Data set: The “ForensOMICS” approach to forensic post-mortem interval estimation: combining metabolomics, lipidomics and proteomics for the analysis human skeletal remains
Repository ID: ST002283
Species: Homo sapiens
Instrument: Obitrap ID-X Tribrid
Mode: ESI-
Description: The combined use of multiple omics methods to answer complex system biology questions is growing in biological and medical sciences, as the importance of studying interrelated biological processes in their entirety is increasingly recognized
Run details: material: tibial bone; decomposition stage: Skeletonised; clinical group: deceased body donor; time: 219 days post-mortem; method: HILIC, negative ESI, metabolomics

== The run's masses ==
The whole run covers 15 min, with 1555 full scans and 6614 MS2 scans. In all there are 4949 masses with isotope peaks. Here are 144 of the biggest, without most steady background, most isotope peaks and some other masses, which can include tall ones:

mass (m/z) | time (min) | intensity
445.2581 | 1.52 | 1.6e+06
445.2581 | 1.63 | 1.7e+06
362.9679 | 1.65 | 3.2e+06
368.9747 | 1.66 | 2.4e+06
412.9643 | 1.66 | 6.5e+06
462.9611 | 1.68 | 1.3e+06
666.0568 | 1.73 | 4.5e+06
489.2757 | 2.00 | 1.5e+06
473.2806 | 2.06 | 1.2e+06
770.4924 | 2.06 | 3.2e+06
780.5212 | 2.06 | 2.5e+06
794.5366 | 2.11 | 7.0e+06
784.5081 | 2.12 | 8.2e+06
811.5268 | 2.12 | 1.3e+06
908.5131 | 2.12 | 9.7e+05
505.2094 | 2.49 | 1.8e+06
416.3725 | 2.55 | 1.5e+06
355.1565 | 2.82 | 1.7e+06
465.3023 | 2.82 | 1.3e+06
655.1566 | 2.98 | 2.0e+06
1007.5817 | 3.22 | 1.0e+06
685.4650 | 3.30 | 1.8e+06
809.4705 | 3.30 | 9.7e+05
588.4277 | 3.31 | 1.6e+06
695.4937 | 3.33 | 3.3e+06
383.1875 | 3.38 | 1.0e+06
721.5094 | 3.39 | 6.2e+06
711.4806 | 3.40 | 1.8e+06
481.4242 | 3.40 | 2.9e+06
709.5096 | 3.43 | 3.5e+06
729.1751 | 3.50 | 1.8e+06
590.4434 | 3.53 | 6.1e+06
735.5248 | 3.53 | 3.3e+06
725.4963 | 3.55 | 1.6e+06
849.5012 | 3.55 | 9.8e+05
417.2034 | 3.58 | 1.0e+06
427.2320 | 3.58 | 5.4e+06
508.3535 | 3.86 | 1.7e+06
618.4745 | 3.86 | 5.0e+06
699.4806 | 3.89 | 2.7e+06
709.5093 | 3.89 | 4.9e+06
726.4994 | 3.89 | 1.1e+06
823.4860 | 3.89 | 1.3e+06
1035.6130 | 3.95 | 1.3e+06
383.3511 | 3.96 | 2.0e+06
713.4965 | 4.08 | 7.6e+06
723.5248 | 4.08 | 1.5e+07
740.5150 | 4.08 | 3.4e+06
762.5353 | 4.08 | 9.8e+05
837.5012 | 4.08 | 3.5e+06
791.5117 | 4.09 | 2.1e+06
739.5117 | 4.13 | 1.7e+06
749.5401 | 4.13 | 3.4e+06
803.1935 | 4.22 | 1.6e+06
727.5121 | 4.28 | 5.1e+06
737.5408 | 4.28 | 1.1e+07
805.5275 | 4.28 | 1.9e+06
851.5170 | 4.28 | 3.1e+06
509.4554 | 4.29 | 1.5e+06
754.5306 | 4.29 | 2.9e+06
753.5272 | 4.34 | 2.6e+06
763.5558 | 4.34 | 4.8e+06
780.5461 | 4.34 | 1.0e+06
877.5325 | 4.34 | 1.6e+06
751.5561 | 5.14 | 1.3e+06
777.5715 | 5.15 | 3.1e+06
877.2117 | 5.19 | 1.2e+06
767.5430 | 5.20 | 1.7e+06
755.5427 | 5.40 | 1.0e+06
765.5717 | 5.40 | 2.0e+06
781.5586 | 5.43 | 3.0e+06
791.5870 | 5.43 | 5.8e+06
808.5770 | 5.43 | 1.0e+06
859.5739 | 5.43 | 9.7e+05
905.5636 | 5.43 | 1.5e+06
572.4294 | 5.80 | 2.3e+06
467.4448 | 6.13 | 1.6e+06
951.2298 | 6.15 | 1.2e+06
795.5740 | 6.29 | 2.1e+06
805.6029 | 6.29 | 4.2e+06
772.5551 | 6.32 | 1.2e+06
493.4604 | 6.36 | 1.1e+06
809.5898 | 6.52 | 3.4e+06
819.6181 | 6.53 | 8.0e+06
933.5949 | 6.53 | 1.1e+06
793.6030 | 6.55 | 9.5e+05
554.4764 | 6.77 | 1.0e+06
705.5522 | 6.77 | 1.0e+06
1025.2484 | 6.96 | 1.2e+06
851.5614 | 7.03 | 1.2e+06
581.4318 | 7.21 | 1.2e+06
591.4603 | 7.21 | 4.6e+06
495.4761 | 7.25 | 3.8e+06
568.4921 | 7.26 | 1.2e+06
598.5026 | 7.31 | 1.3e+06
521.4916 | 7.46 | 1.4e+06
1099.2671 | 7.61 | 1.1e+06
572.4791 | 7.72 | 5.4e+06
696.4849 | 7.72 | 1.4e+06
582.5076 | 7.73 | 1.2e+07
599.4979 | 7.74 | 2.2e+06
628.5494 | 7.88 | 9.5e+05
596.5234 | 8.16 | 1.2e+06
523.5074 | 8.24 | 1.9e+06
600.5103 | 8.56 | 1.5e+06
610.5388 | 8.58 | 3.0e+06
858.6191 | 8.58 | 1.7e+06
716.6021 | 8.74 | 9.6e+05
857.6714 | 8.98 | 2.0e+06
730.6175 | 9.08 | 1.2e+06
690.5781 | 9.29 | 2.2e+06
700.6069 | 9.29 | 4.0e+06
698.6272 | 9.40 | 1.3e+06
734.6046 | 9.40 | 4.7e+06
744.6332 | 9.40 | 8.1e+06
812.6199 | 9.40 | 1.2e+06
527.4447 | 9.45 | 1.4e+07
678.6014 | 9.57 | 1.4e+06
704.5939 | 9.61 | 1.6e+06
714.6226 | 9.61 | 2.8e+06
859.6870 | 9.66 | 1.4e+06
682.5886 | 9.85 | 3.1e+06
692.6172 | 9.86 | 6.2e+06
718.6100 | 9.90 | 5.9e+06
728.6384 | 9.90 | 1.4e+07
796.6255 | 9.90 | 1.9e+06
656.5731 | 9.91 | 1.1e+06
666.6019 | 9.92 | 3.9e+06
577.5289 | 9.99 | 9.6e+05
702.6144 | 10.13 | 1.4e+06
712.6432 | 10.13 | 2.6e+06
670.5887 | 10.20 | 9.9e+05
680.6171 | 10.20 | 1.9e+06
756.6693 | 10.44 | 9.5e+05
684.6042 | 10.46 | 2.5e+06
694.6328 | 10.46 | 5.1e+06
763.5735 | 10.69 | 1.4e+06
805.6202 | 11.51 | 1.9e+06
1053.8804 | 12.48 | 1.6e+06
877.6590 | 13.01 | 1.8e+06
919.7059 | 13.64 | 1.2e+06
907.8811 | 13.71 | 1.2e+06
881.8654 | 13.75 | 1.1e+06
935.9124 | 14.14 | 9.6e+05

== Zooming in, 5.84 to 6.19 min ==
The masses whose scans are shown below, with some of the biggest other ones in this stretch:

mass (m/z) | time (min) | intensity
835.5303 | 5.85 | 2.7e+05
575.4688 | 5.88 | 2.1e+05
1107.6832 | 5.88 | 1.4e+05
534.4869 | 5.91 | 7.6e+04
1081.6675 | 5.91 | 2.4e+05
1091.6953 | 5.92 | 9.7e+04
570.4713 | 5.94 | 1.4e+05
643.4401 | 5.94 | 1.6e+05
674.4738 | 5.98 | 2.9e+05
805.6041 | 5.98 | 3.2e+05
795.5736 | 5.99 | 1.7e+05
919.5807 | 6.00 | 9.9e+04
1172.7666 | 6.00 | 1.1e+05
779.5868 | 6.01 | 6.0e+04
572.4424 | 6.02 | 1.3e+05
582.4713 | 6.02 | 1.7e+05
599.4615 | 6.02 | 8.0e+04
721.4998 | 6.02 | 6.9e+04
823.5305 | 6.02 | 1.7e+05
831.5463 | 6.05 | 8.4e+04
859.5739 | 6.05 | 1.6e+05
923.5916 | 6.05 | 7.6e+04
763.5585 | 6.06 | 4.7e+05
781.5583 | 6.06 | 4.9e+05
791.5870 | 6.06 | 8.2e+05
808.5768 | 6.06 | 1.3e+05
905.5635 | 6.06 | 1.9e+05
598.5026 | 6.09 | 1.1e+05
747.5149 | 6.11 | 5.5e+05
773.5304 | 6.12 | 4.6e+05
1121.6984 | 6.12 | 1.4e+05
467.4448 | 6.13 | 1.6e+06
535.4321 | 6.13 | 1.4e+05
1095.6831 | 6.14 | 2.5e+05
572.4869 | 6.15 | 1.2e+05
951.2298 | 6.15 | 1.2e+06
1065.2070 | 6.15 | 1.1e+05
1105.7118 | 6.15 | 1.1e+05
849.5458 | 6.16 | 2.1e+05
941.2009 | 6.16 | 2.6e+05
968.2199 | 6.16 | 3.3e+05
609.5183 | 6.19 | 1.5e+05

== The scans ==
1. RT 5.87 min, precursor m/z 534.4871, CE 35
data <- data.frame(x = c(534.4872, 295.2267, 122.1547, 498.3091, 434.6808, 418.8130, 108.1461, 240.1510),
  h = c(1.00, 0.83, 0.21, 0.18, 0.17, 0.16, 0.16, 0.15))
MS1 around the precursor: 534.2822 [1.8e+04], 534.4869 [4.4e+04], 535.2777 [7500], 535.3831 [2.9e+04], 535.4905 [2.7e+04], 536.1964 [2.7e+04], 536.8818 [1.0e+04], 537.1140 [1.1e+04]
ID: Tentative composition C34H64NO3-. This scan alone may not settle the call.

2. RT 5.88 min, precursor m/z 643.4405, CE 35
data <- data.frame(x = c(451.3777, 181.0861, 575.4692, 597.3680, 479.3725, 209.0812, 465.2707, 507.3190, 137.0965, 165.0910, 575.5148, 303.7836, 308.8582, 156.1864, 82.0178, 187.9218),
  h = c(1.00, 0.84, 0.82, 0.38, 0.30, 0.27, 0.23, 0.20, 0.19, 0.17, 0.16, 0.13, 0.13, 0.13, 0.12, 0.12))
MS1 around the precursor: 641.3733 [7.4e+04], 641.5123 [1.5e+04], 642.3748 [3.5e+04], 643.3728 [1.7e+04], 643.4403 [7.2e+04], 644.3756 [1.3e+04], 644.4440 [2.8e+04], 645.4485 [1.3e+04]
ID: Fragment formulas: 479.3725 C29H51O5-, 451.3777 C28H51O4-, 181.0861 C10H13O3-. Tentative composition C35H63O10-. Confidence 0.61.

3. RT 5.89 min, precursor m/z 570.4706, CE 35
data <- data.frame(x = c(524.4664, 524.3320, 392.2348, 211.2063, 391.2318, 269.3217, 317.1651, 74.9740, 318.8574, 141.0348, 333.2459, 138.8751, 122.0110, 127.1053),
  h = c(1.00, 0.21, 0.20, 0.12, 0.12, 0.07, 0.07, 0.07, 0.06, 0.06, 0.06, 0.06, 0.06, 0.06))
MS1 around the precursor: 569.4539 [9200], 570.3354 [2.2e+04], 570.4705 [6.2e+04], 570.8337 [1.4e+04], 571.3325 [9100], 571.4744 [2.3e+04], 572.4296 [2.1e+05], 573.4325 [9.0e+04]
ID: Losses from the precursor: CH2O2 to 524.4664. Peaks explained: 524.4664 C32H62NO4-, 269.3217 C19H41-, 211.2063 C14H27O-. Tentative composition C33H64NO6-. Confidence 0.71.

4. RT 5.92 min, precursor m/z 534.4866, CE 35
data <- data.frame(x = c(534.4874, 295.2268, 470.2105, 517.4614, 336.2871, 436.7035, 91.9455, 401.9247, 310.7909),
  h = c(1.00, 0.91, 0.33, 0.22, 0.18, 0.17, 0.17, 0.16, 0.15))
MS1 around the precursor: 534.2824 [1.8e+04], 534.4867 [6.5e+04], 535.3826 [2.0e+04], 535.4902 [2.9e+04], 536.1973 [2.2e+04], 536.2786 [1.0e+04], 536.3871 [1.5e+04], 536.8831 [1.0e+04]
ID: Losses from the precursor: NH3 to 517.4614. Tentative composition C34H64NO3-. This scan alone may not settle the call. Confidence 0.88.

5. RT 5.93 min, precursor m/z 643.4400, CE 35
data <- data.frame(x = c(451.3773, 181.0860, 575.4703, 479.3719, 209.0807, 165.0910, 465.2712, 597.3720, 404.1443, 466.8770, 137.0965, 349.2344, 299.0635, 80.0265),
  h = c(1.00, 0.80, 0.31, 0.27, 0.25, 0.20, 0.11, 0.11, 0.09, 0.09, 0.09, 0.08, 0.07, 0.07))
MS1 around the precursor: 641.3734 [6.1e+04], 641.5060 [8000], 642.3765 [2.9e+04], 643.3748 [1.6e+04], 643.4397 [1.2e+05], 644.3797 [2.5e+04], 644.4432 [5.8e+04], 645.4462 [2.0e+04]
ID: Tentative composition C35H63O10-. Confidence 0.61.

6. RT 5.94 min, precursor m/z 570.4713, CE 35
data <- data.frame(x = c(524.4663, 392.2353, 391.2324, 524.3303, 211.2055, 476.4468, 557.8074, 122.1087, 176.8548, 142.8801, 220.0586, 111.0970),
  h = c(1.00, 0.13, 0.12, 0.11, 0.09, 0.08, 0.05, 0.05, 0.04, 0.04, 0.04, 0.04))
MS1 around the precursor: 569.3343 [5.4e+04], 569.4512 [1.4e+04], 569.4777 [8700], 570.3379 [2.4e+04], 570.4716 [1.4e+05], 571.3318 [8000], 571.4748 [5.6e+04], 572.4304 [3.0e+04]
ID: Losses from the precursor: CH2O2 to 524.4663. Assigned ions: 524.4663 C32H62NO4-, 476.4468 C31H58NO2-, 211.2055 C14H27O-. Tentative composition C33H64NO6-. Confidence 0.71.

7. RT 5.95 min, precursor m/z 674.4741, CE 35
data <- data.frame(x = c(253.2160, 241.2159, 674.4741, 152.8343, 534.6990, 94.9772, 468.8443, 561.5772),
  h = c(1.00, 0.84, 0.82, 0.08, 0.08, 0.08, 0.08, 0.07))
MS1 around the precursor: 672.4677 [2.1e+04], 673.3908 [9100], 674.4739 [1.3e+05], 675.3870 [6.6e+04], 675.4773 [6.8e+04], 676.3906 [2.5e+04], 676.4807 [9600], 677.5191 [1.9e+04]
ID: Likely the lipid PE 31:1 (C36H70NO8P, [M-H]-). Confidence 0.71.

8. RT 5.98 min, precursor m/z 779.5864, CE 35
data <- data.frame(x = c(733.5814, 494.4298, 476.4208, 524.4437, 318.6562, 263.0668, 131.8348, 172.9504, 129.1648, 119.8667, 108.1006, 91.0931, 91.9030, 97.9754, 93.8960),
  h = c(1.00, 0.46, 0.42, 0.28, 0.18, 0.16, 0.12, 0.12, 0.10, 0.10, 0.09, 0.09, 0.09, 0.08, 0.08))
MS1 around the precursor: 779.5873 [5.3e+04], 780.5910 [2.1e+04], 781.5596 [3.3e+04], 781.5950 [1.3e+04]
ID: Losses from the precursor: CH2O2 to 733.5814. No confident formula. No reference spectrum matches.

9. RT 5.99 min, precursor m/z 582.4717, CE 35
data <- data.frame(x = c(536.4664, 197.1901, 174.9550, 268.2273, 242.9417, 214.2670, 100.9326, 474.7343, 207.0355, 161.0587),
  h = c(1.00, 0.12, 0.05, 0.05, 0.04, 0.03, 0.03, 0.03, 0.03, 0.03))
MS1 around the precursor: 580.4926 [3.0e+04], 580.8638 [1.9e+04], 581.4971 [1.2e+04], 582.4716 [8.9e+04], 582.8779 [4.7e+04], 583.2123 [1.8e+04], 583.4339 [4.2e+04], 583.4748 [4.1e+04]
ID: Assigned ions: 536.4664 C33H62NO4-, 268.2273 C16H30NO2-, 197.1901 C13H25O-. The ion is C34H64NO6-. Confidence 0.99.

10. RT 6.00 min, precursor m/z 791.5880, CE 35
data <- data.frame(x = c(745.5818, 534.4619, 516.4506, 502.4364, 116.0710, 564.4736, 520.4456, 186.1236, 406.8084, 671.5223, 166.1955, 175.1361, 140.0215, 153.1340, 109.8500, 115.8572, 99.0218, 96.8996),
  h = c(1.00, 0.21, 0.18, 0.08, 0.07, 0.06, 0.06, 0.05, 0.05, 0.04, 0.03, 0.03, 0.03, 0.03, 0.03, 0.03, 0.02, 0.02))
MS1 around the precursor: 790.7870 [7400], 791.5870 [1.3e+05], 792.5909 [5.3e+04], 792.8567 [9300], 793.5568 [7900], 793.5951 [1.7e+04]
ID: Losses from the precursor: CH2O2 to 745.5818. No confident formula. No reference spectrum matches.

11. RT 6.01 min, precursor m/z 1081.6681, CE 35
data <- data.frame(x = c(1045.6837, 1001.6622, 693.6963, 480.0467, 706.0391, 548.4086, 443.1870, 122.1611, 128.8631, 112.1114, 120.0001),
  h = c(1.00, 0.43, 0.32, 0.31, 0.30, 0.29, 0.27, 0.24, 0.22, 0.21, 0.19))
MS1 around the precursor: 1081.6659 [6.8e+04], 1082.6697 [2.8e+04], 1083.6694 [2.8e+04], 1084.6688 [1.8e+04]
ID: Losses from the precursor: HCl to 1045.6837. No confident formula. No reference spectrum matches.

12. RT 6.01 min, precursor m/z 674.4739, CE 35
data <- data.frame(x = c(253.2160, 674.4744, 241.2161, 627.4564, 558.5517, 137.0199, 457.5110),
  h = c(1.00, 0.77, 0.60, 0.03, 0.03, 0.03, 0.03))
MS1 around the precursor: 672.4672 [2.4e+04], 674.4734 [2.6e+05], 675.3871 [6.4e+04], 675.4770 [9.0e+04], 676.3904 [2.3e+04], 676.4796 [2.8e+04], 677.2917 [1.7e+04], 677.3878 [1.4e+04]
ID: Likely the lipid PE 31:1 (C36H70NO8P, [M-H]-). Confidence 0.75.

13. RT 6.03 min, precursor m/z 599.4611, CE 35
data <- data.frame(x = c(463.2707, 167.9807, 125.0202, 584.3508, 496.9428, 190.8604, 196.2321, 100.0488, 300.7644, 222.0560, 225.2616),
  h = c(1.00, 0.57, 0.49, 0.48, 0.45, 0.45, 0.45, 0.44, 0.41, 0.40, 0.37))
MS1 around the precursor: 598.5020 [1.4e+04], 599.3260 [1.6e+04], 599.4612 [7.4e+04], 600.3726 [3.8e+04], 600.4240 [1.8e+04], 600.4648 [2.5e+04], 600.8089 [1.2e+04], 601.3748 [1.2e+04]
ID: Elutes with scan 9, and together they fit one molecule, C33H63NO4, as [M+HCOO]- there and [M+NO3]- here. From this scan alone: The ion is C36H64NaO5-. This ion alone may not settle the call. Some main peaks are unassigned, so the spectrum may be mixed.

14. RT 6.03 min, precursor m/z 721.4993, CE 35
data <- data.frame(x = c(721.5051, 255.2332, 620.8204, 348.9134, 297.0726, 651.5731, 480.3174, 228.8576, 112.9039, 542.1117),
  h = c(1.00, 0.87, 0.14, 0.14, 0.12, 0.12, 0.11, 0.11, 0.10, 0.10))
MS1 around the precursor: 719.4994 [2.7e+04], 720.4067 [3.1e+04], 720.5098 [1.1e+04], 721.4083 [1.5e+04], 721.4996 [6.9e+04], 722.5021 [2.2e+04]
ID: Tentative composition C38H74O10P-.

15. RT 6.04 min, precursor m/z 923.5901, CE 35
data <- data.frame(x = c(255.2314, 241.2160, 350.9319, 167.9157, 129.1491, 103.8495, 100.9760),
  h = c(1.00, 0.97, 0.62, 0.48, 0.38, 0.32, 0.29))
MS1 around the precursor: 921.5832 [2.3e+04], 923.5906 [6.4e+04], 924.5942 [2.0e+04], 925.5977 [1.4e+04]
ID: Fragments: 255.2314 C16H31O2-, 241.2160 C15H29O2-. Tentative composition C47H87O17-. Some main peaks are unassigned, so the spectrum may be mixed.

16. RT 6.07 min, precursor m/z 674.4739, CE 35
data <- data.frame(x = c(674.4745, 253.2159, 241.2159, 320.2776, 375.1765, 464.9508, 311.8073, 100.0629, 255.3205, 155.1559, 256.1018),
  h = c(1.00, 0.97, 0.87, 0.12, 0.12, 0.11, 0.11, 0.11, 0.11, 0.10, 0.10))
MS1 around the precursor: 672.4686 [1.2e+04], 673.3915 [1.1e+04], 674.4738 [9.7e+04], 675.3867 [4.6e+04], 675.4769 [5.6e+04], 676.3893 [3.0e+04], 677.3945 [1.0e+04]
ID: Tentative composition C36H69NO8P-. Confidence 0.69.

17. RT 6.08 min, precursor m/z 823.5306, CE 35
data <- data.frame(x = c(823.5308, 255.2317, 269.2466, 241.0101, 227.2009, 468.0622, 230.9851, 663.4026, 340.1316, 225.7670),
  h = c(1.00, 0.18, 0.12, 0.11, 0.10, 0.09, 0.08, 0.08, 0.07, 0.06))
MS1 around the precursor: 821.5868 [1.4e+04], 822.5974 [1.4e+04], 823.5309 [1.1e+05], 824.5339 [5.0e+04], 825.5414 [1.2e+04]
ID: The fragments point to phosphatidylinositol: PI 16:0_17:0, C42H81O13P, [M-H]-.

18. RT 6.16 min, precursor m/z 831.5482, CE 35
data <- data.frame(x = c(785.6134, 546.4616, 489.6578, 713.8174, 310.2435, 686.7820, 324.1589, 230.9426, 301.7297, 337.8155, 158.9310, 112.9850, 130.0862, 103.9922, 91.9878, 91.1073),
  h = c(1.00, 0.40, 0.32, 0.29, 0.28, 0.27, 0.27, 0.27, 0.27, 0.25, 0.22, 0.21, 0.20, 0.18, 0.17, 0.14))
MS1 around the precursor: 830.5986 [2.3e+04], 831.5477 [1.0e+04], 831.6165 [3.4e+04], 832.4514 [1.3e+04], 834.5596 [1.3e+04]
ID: Tentative composition C41H81N2NaO11P-. This ion alone may not settle the call. Some main peaks are unassigned, so the spectrum may be mixed. The spectrum may be mixed.

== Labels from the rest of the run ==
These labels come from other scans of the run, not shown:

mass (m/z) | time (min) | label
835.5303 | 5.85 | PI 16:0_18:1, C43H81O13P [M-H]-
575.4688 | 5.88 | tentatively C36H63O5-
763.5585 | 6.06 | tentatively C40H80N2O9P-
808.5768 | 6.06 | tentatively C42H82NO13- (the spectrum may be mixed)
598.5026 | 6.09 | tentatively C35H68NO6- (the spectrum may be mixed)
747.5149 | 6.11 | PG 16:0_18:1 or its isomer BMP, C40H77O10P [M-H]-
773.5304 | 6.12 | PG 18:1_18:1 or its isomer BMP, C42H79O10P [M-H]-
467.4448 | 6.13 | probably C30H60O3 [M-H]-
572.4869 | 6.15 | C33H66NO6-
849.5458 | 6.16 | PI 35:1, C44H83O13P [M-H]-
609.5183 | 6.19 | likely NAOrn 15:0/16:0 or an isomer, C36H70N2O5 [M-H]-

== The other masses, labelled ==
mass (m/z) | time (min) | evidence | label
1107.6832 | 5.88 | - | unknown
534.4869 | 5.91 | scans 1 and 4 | tentatively C34H64NO3-
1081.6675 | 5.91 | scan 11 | unknown
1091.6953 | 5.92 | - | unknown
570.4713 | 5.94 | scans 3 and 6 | tentatively C33H64NO6-
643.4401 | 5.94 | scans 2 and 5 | tentatively C35H63O10-
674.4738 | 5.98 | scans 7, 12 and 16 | likely PE 31:1, C36H70NO8P [M-H]-
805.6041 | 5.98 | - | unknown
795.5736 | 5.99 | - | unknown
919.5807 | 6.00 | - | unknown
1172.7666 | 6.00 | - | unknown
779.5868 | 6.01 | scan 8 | unknown
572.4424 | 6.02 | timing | probably [M+Cl]- of the molecule that gives 582.4713 (C33H63NO4)
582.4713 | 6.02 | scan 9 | C34H64NO6-, which with 572.4424 fits [M+HCOO]- of C33H63NO4
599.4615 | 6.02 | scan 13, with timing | probably C36H64NaO5- (the spectrum may be mixed), though it may just be [M+NO3]- of the molecule that gives 582.4713 (C33H63NO4)
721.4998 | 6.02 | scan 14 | tentatively C38H74O10P-
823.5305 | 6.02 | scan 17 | PI 16:0_17:0, C42H81O13P [M-H]-
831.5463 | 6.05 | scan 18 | tentatively C41H81N2NaO11P- (the spectrum may be mixed)
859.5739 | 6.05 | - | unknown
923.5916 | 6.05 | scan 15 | tentatively C47H87O17- (the spectrum may be mixed)
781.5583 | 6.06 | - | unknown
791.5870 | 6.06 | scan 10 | unknown
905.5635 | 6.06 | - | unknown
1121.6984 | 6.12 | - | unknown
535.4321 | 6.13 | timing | probably [M-H+HCOONa]- of the molecule that gives 467.4448 (C30H60O3)
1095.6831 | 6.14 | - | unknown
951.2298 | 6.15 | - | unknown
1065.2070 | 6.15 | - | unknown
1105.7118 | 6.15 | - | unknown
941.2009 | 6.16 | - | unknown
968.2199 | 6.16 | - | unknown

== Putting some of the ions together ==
- At 6.02 min, 2 masses probably come from one molecule, C33H63NO4: 582.4713 [M+HCOO]- and 572.4424 [M+Cl]-.
- At 6.13 min, 2 masses probably come from one molecule, C30H60O3: 467.4448 [M-H]- and 535.4321 [M-H+HCOONa]-.